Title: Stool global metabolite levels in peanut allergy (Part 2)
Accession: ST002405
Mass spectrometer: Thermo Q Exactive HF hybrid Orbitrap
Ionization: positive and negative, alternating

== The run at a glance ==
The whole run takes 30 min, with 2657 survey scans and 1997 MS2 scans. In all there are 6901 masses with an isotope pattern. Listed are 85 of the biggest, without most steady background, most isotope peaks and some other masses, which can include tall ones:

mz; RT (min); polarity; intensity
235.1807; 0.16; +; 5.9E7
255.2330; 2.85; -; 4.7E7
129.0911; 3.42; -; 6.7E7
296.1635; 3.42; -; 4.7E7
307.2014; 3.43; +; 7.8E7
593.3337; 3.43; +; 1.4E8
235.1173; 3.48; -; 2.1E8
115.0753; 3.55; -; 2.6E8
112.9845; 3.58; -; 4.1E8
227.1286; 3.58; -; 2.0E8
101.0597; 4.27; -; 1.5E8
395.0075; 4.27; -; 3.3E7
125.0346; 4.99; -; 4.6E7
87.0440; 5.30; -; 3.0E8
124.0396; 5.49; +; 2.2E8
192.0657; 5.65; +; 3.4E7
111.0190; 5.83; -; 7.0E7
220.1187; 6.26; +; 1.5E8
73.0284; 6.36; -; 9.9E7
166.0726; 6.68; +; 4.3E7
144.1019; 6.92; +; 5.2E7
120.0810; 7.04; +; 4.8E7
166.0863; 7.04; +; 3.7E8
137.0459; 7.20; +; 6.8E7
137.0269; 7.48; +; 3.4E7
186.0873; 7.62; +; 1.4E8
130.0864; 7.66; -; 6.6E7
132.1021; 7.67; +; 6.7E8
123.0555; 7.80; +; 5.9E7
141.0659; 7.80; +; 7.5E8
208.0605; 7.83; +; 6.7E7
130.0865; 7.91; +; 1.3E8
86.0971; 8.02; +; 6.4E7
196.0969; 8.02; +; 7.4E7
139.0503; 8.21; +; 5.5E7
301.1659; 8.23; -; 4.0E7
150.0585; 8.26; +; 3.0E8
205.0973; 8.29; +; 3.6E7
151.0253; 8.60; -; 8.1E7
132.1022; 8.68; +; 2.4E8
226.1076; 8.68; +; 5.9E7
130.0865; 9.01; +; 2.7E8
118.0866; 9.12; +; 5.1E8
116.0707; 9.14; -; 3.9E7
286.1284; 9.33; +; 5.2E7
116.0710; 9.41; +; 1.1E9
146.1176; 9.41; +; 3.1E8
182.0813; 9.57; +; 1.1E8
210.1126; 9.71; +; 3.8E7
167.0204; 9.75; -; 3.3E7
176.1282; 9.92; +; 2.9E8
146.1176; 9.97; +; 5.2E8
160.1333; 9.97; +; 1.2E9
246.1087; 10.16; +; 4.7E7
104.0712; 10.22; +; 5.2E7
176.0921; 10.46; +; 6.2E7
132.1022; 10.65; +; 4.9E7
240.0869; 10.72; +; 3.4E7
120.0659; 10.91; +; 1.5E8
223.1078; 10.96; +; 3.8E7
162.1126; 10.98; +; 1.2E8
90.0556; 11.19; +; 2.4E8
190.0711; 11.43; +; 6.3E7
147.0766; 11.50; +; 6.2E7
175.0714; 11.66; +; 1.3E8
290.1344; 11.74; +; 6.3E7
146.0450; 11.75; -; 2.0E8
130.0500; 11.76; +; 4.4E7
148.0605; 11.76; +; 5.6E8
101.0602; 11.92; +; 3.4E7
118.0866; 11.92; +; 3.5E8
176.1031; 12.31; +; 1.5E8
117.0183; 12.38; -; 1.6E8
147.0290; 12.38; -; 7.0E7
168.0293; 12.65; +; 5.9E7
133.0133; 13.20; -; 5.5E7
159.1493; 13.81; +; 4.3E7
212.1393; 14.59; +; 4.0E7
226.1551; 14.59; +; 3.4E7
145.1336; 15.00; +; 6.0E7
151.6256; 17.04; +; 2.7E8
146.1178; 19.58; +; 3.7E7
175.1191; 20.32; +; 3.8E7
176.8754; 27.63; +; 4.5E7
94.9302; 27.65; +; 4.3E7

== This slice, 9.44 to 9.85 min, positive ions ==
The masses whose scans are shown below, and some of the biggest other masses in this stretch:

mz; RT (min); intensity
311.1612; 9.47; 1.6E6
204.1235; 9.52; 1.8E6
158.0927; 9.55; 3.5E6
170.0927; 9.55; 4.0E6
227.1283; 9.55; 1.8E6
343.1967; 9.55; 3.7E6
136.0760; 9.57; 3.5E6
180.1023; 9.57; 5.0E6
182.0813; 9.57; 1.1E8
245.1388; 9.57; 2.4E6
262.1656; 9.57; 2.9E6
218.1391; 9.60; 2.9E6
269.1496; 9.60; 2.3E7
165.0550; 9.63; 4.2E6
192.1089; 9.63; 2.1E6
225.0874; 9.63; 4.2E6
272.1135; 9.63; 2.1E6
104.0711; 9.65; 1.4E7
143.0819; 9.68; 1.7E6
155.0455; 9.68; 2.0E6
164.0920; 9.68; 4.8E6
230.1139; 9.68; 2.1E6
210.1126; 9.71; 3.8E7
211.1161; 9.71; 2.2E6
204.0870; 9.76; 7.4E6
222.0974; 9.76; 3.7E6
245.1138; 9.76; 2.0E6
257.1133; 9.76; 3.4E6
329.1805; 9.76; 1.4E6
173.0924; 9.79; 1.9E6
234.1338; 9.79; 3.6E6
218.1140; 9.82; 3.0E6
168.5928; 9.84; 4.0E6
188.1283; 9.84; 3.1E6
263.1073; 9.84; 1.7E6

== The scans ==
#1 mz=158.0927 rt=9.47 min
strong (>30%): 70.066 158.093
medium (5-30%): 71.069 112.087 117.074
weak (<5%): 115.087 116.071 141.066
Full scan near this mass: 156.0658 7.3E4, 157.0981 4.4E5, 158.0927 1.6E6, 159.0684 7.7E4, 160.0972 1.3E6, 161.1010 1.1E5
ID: C6H12N3O2+; most likely C6H11N3O2 as [M+H]+. No structure assigned. Likely class: Carboxylic acids and derivatives.
Candidates for C6H11N3O2 [M+H]+, with the chance of each:
  2-amino-5-(cyanoamino)pentanoic acid, N#CNCCCC(N)C(=O)O 0.30
  NC1=NCCCC(C(=O)O)N1 0.23
  2-amino-2-(propyliminomethylimino)acetic acid, CCCN=CN=C(N)C(=O)O 0.04
  something else 0.43
Assigned peaks:
  158.093 C6H12N3O2+ precursor
  141.066 C6H9N2O2+ (NH3 lost)
  116.071 C5H10NO2+ (CH2N2 lost)
  115.087 C5H11N2O+ (HNCO lost)
  112.087 C5H10N3+ (CH2O2 lost)
  70.066 C4H8N+ (C2H4N2O2 lost)

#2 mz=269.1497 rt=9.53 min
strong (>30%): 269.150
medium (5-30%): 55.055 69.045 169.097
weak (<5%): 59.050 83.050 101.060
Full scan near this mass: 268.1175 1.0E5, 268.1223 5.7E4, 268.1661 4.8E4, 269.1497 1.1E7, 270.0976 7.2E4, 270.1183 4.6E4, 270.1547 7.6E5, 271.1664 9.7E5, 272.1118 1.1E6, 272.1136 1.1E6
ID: Ion formula probably C13H21N2O4+. The call may need more than this one scan.
Assigned peaks:
  269.150 C13H21N2O4+ precursor
  169.097 C8H13N2O2+ (C5H8O2 lost)
  101.060 C5H9O2+ (C8H12N2O2 lost)
  83.050 C5H7O+ (C8H14N2O3 lost)
  69.045 C3H5N2+
  59.050 C3H7O+
  55.055 C4H7+

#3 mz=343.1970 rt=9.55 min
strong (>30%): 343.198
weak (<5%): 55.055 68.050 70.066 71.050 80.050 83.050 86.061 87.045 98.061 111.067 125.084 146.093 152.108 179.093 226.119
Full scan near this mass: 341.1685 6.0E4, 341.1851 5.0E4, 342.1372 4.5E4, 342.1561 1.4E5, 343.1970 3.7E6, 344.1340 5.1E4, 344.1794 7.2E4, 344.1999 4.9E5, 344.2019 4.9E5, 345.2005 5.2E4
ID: Ion formula probably C15H27N4O5+. The call may need more than this one scan.
Assigned peaks:
  343.198 C15H27N4O5+ precursor
  226.119 C10H16N3O3+ (C5H11NO2 lost)
  179.093 C8H11N4O+ (C7H16O4 lost)
  152.108 C9H14NO+ (C6H13N3O4 lost)
  146.093 C5H12N3O2+ (C10H15NO3 lost)
  111.067 C4H7N4+
  98.061 C5H8NO+
  87.045 C4H7O2+
  86.061 C4H8NO+
  83.050 C5H7O+
  80.050 C5H6N+
  71.050 C4H7O+
  70.066 C4H8N+
  68.050 C4H6N+
  55.055 C4H7+

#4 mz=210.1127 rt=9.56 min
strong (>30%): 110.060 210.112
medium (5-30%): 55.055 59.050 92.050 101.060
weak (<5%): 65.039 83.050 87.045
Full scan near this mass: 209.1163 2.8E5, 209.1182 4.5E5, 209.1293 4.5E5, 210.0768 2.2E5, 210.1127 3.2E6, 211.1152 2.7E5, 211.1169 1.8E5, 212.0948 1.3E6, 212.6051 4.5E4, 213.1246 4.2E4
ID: Composition C11H16NO3+; not identified further.
Assigned peaks:
  210.112 C11H16NO3+ precursor
  110.060 C6H8NO+ (C5H8O2 lost)
  101.060 C5H9O2+ (C6H7NO lost)
  92.050 C6H6N+ (C5H10O3 lost)
  87.045 C4H7O2+ (C7H9NO lost)
  83.050 C5H7O+ (C6H9NO2 lost)
  65.039 C5H5+ (C6H11NO3 lost)
  59.050 C3H7O+ (C8H9NO2 lost)
  55.055 C4H7+ (C7H9NO3 lost)

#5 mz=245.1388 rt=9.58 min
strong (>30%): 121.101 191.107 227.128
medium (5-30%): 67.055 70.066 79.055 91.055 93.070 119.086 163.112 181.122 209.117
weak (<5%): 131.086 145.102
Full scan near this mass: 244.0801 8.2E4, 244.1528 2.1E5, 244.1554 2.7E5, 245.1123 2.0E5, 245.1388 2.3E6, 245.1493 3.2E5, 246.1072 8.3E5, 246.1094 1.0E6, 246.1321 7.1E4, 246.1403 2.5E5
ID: C12H21O5+; most likely C12H20O5 as [M+H]+. No structure assigned.
Assigned peaks:
  227.128 C12H19O4+ (H2O lost)
  209.117 C12H17O3+ (2 H2O lost)
  191.107 C12H15O2+ (3 H2O lost)
  181.122 C11H17O2+ (CH2O2 + H2O lost)
  163.112 C11H15O+
  145.102 C11H13+
  131.086 C10H11+
  121.101 C9H13+ (C3H8O5 lost)
  119.086 C9H11+
  93.070 C7H9+ (C5H12O5 lost)
  91.055 C7H7+
  79.055 C6H7+ (C6H14O5 lost)
  67.055 C5H7+ (C7H14O5 lost)

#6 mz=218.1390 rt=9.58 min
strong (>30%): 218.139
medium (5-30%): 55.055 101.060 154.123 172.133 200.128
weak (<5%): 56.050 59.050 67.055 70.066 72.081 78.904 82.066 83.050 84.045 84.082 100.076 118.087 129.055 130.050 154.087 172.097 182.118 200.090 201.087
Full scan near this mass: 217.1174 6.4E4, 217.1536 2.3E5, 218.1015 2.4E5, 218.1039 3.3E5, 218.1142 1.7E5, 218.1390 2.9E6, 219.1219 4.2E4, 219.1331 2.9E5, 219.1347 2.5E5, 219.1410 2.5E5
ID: Composition C10H20NO4+; not identified further.
Assigned peaks:
  218.139 C10H20NO4+ precursor
  200.128 C10H18NO3+ (H2O lost)
  182.118 C10H16NO2+ (2 H2O lost)
  172.133 C9H18NO2+ (CH2O2 lost)
  172.097 C8H14NO3+ (C2H6O lost)
  154.123 C9H16NO+ (CH2O2 + H2O lost)
  154.087 C8H12NO2+
  130.050 C5H8NO3+ (C5H12O lost)
  129.055 C6H9O3+ (C4H11NO lost)
  118.087 C5H12NO2+ (C5H8O2 lost)
  101.060 C5H9O2+ (C5H11NO2 lost)
  100.076 C5H10NO+ (C5H10O3 lost)
  84.082 C5H10N+ (C5H10O4 lost)
  84.045 C4H6NO+ (C6H14O3 lost)
  83.050 C5H7O+ (C5H13NO3 lost)
  82.066 C5H8N+ (C5H12O4 lost)
  72.081 C4H10N+ (C6H10O4 lost)
  70.066 C4H8N+ (C6H12O4 lost)
  67.055 C5H7+ (C5H13NO4 lost)
  59.050 C3H7O+ (C7H13NO3 lost)
  56.050 C3H6N+ (C7H14O4 lost)
  55.055 C4H7+ (C6H13NO4 lost)

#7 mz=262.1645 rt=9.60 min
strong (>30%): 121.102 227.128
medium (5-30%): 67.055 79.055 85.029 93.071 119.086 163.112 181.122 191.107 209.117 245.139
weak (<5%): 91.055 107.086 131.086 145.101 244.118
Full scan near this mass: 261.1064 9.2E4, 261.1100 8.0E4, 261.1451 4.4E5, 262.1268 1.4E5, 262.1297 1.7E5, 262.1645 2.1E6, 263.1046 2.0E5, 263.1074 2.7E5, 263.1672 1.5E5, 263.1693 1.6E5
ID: Appears at about the same time as scan 5, and together they fit one molecule, C12H20O5, as [M+H]+ there and [M+NH4]+ here. The ion is then C12H24NO5+.
Assigned peaks:
  245.139 C12H21O5+ (NH3 lost)
  227.128 C12H19O4+ (H2O + NH3 lost)
  209.117 C12H17O3+ (2 H2O + NH3 lost)
  191.107 C12H15O2+
  181.122 C11H17O2+
  163.112 C11H15O+
  145.101 C11H13+
  131.086 C10H11+
  121.102 C9H13+
  119.086 C9H11+
  107.086 C8H11+
  93.071 C7H9+
  91.055 C7H7+
  85.029 C4H5O2+ (C8H19NO3 lost)
  79.055 C6H7+
  67.055 C5H7+ (C7H17NO5 lost)

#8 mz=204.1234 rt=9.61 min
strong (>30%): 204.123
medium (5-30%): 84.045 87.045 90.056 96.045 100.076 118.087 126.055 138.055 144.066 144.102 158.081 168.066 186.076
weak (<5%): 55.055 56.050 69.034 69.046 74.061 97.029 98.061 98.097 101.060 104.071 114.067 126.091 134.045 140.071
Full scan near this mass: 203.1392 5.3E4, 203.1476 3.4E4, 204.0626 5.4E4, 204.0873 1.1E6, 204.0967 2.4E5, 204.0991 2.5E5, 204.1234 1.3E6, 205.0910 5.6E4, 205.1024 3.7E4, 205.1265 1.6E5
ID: Composition C9H18NO4+; not identified further. Likely class: Carboxylic acids and derivatives.
Assigned peaks:
  204.123 C9H18NO4+ precursor
  158.081 C7H12NO3+ (C2H6O lost)
  144.102 C7H14NO2+ (C2H4O2 lost)
  144.066 C6H10NO3+ (C3H8O lost)
  140.071 C7H10NO2+
  138.055 C7H8NO2+
  134.045 C4H8NO4+ (C5H10 lost)
  126.091 C7H12NO+ (C2H6O3 lost)
  126.055 C6H8NO2+
  118.087 C5H12NO2+ (C4H6O2 lost)
  104.071 C4H10NO2+ (C5H8O2 lost)
  101.060 C5H9O2+ (C4H9NO2 lost)
  100.076 C5H10NO+ (C4H8O3 lost)
  98.097 C6H12N+ (C3H6O4 lost)
  98.061 C5H8NO+ (C4H10O3 lost)
  97.029 C5H5O2+
  96.045 C5H6NO+
  90.056 C3H8NO2+ (C6H10O2 lost)
  87.045 C4H7O2+ (C5H11NO2 lost)
  84.045 C4H6NO+ (C5H12O3 lost)
  74.061 C3H8NO+ (C6H10O3 lost)
  69.034 C4H5O+ (C5H13NO3 lost)
  56.050 C3H6N+ (C6H12O4 lost)
  55.055 C4H7+ (C5H11NO4 lost)

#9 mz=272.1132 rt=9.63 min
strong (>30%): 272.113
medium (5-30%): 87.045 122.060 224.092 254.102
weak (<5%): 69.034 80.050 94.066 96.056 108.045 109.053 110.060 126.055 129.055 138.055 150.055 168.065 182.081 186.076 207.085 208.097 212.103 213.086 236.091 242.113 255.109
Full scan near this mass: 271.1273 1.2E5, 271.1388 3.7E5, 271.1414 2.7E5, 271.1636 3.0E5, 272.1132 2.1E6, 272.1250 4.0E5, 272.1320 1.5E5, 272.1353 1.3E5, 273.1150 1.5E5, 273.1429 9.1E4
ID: Ion formula probably C12H18NO6+.
Assigned peaks:
  272.113 C12H18NO6+ precursor
  254.102 C12H16NO5+ (H2O lost)
  236.091 C12H14NO4+ (2 H2O lost)
  224.092 C11H14NO4+ (CH4O2 lost)
  208.097 C11H14NO3+ (CH2O2 + H2O lost)
  186.076 C8H12NO4+ (C4H6O2 lost)
  182.081 C9H12NO3+ (C3H6O3 lost)
  168.065 C8H10NO3+ (C4H8O3 lost)
  150.055 C8H8NO2+ (C4H10O4 lost)
  138.055 C7H8NO2+ (C5H10O4 lost)
  129.055 C6H9O3+ (C6H9NO3 lost)
  126.055 C6H8NO2+ (C6H10O4 lost)
  122.060 C7H8NO+ (C5H10O5 lost)
  110.060 C6H8NO+ (C6H10O5 lost)
  109.053 C6H7NO+•
  108.045 C6H6NO+ (C6H12O5 lost)
  94.066 C6H8N+ (C6H10O6 lost)
  87.045 C4H7O2+ (C8H11NO4 lost)
  80.050 C5H6N+ (C7H12O6 lost)
  69.034 C4H5O+

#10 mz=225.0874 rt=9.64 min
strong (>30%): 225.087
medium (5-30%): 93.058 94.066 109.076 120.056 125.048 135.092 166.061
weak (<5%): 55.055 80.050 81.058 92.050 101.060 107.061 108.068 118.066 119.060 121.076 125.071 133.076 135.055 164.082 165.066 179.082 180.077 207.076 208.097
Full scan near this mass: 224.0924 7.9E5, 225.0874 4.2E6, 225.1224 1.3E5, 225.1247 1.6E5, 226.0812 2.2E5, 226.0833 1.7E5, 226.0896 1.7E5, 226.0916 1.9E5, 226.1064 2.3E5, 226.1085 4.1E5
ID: Ion formula probably C10H13N2O4+. The call may need more than this one scan.
Candidates for C10H12N2O4 [M+H]+, with the chance of each:
  3-[5-(2-carboxyethyl)pyrazin-2-yl]propanoic acid, O=C(O)CCc1cnc(CCC(=O)O)cn1 0.20
  something else 0.80
Assigned peaks:
  225.087 C10H13N2O4+ precursor
  207.076 C10H11N2O3+ (H2O lost)
  179.082 C9H11N2O2+ (CH2O2 lost)
  165.066 C8H9N2O2+ (C2H4O2 lost)
  135.092 C8H11N2+ (C2H2O4 lost)
  135.055 C7H7N2O+ (C3H6O3 lost)
  133.076 C8H9N2+ (C2H4O4 lost)
  125.071 C6H9N2O+ (C4H4O3 lost)
  125.048 C6H7NO2+•
  121.076 C7H9N2+ (C3H4O4 lost)
  119.060 C7H7N2+ (C3H6O4 lost)
  118.066 C8H8N+ (C2H5NO4 lost)
  109.076 C6H9N2+ (C4H4O4 lost)
  108.068 C6H8N2+•
  107.061 C6H7N2+ (C4H6O4 lost)
  101.060 C5H9O2+ (C5H4N2O2 lost)
  94.066 C6H8N+ (C4H5NO4 lost)
  93.058 C6H7N+•
  92.050 C6H6N+ (C4H7NO4 lost)
  80.050 C5H6N+ (C5H7NO4 lost)
  55.055 C4H7+ (C6H6N2O4 lost)

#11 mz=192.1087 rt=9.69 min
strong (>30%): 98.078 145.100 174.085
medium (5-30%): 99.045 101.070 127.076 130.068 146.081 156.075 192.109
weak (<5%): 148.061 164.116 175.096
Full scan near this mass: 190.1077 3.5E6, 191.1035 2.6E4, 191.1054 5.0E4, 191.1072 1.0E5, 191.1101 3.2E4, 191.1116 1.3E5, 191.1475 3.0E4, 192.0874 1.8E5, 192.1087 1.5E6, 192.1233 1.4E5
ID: Small ions: 146.081 C6H12NO3+.

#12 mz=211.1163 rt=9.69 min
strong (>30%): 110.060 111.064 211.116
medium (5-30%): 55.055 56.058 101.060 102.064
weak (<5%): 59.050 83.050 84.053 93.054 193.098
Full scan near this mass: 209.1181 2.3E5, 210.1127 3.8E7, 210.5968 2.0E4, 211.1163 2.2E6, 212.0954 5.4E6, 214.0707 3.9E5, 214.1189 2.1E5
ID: Composition C11H16NO3+; not identified further. The selected precursor is its M+1 isotope peak.

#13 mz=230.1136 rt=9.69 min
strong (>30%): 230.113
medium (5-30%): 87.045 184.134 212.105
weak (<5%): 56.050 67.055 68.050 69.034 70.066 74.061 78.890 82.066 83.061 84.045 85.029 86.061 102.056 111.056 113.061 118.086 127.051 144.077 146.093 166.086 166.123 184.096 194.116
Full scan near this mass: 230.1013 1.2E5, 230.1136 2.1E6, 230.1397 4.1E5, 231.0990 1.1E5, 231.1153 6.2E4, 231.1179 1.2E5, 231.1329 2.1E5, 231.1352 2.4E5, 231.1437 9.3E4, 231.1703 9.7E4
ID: Composition C9H16N3O4+; not identified further. A better scan would help confirm this.
Assigned peaks:
  230.113 C9H16N3O4+ precursor
  146.093 C5H12N3O2+ (C4H4O2 lost)
  144.077 C5H10N3O2+ (C4H6O2 lost)
  127.051 C5H7N2O2+ (C4H9NO2 lost)
  118.086 C5H12NO2+ (C4H4N2O2 lost)
  113.061 C6H9O2+ (C3H7N3O2 lost)
  111.056 C5H7N2O+ (C4H9NO3 lost)
  102.056 C4H8NO2+ (C5H8N2O2 lost)
  87.045 C4H7O2+ (C5H9N3O2 lost)
  86.061 C4H8NO+ (C5H8N2O3 lost)
  85.029 C4H5O2+ (C5H11N3O2 lost)
  84.045 C4H6NO+ (C5H10N2O3 lost)
  83.061 C4H7N2+ (C5H9NO4 lost)
  82.066 C5H8N+ (C4H8N2O4 lost)
  74.061 C3H8NO+ (C6H8N2O3 lost)
  70.066 C4H8N+ (C5H8N2O4 lost)
  69.034 C4H5O+ (C5H11N3O3 lost)
  68.050 C4H6N+ (C5H10N2O4 lost)
  67.055 C5H7+ (C4H9N3O4 lost)
  56.050 C3H6N+ (C6H10N2O4 lost)

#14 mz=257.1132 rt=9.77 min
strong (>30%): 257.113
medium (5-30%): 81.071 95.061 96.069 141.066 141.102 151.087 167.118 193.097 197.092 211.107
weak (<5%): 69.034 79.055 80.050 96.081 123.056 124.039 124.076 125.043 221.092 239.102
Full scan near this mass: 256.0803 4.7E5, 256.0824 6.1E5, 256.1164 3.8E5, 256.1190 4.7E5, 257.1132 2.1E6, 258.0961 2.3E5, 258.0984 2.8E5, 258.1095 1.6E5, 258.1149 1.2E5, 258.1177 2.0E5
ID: C11H17N2O5+; most likely C11H16N2O5 as [M+H]+. No structure assigned. Likely class: Carboxylic acids and derivatives.
Assigned peaks:
  257.113 C11H17N2O5+ precursor
  239.102 C11H15N2O4+ (H2O lost)
  221.092 C11H13N2O3+ (2 H2O lost)
  211.107 C10H15N2O3+ (CH2O2 lost)
  197.092 C9H13N2O3+ (C2H4O2 lost)
  193.097 C10H13N2O2+ (CH2O2 + H2O lost)
  167.118 C9H15N2O+ (C2H2O4 lost)
  151.087 C8H11N2O+ (C3H6O4 lost)
  141.102 C7H13N2O+ (C4H4O4 lost)
  141.066 C6H9N2O2+ (C5H8O3 lost)
  124.076 C7H10NO+ (C4H7NO4 lost)
  124.039 C6H6NO2+ (C5H11NO3 lost)
  123.056 C6H7N2O+ (C5H10O4 lost)
  96.081 C6H10N+ (C5H7NO5 lost)
  95.061 C5H7N2+ (C6H10O5 lost)
  81.071 C6H9+ (C5H8N2O5 lost)
  80.050 C5H6N+ (C6H11NO5 lost)
  79.055 C6H7+ (C5H10N2O5 lost)
  69.034 C4H5O+ (C7H12N2O4 lost)

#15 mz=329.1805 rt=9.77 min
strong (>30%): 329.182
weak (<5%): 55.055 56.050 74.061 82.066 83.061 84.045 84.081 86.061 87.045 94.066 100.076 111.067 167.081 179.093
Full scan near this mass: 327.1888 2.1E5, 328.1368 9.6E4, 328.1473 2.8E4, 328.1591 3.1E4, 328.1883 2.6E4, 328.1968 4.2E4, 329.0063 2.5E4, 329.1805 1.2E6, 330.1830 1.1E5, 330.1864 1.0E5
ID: Small ions: 100.076 C5H10NO+, 94.066 C6H8N+, 87.045 C4H7O2+, 86.061 C4H8NO+, 84.081 C5H10N+, 84.045 C4H6NO+, 83.061 C4H7N2+, 82.066 C5H8N+, 74.061 C3H8NO+, 56.050 C3H6N+, 55.055 C4H7+.

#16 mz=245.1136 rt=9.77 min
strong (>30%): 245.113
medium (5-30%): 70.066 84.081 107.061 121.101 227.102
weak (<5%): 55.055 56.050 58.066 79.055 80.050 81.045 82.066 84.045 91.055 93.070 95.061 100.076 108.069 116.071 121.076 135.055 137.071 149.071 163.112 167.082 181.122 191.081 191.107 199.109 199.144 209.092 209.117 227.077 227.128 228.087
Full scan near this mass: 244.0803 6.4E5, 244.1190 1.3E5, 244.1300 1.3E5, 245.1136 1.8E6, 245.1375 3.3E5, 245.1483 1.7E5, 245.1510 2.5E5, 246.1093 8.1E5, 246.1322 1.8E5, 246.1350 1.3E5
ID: Ion formula probably C10H17N2O5+.
Assigned peaks:
  245.113 C10H17N2O5+ precursor
  228.087 C10H14NO5+ (NH3 lost)
  227.102 C10H15N2O4+ (H2O lost)
  209.092 C10H13N2O3+ (2 H2O lost)
  199.109 C9H15N2O3+ (CH2O2 lost)
  191.081 C10H11N2O2+ (3 H2O lost)
  167.082 C8H11N2O2+ (C2H6O3 lost)
  149.071 C8H9N2O+
  137.071 C7H9N2O+ (C3H8O4 lost)
  135.055 C7H7N2O+
  121.101 C9H13+ (CH4N2O5 lost)
  121.076 C7H9N2+ (C3H8O5 lost)
  116.071 C5H10NO2+ (C5H7NO3 lost)
  107.061 C6H7N2+ (C4H10O5 lost)
  100.076 C5H10NO+ (C5H7NO4 lost)
  95.061 C5H7N2+ (C5H10O5 lost)
  93.070 C7H9+ (C3H8N2O5 lost)
  91.055 C7H7+ (C3H10N2O5 lost)
  84.081 C5H10N+ (C5H7NO5 lost)
  84.045 C4H6NO+ (C6H11NO4 lost)
  82.066 C5H8N+ (C5H9NO5 lost)
  81.045 C4H5N2+ (C6H12O5 lost)
  80.050 C5H6N+ (C5H11NO5 lost)
  79.055 C6H7+ (C4H10N2O5 lost)
  70.066 C4H8N+ (C6H9NO5 lost)
  58.066 C3H8N+ (C7H9NO5 lost)
  56.050 C3H6N+ (C7H11NO5 lost)
  55.055 C4H7+ (C6H10N2O5 lost)

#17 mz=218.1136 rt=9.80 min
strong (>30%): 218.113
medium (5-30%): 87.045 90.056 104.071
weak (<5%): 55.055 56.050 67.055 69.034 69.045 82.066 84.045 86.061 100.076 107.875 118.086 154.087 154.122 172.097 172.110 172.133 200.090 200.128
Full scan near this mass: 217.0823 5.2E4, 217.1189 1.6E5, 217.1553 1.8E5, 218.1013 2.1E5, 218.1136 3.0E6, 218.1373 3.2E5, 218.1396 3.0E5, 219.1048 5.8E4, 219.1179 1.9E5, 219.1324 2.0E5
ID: Ion formula probably C8H16N3O4+. Likely class: Carboxylic acids and derivatives.
Assigned peaks:
  218.113 C8H16N3O4+ precursor
  118.086 C5H12NO2+ (C3H4N2O2 lost)
  104.071 C4H10NO2+ (C4H6N2O2 lost)
  100.076 C5H10NO+ (C3H6N2O3 lost)
  90.056 C3H8NO2+ (C5H8N2O2 lost)
  87.045 C4H7O2+ (C4H9N3O2 lost)
  86.061 C4H8NO+ (C4H8N2O3 lost)
  84.045 C4H6NO+ (C4H10N2O3 lost)
  82.066 C5H8N+ (C3H8N2O4 lost)
  69.045 C3H5N2+ (C5H11NO4 lost)
  69.034 C4H5O+ (C4H11N3O3 lost)
  67.055 C5H7+ (C3H9N3O4 lost)
  56.050 C3H6N+ (C5H10N2O4 lost)
  55.055 C4H7+ (C4H9N3O4 lost)

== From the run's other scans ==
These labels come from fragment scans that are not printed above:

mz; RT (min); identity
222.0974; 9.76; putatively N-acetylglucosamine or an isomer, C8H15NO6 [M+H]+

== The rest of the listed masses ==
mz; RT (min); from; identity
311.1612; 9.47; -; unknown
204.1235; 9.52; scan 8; C9H18NO4+
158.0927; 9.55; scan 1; probably C6H11N3O2 [M+H]+
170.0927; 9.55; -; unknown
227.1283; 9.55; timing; probably [M+H-H2O]+ of the molecule that gives 262.1656 (C12H20O5)
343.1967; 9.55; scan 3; tentatively C15H27N4O5+
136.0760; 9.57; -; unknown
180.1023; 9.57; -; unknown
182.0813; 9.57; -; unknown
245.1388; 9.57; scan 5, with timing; probably [M+H]+ of the molecule that gives 262.1656 (C12H20O5)
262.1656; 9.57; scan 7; probably C12H20O5 [M+NH4]+
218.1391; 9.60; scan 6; C10H20NO4+
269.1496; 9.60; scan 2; tentatively C13H21N2O4+
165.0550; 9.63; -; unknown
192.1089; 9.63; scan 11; unknown
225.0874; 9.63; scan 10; tentatively C10H13N2O4+
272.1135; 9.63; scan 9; tentatively C12H18NO6+
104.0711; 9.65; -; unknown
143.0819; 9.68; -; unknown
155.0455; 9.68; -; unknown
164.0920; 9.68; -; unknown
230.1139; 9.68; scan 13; probably C9H16N3O4+
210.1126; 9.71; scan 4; C11H16NO3+
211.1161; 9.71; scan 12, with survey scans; probably an isotope peak of 210.1126
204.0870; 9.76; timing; probably [M+H-H2O]+ of the molecule that gives 222.0974 (putatively N-acetylglucosamine or an isomer)
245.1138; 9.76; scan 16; tentatively C10H17N2O5+
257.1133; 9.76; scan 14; probably C11H16N2O5 [M+H]+
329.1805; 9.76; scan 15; unknown
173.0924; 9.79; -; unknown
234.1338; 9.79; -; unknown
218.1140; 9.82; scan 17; tentatively C8H16N3O4+
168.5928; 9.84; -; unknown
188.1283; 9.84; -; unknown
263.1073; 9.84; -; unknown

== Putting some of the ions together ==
- At 9.57 min, 3 masses probably come from one molecule, C12H20O5: 262.1656 [M+NH4]+, 245.1388 [M+H]+ and 227.1283 [M+H-H2O]+.
- At 9.76 min, 2 masses probably come from one molecule, putatively N-acetylglucosamine or an isomer (C8H15NO6): 222.0974 [M+H]+ and 204.0870 [M+H-H2O]+.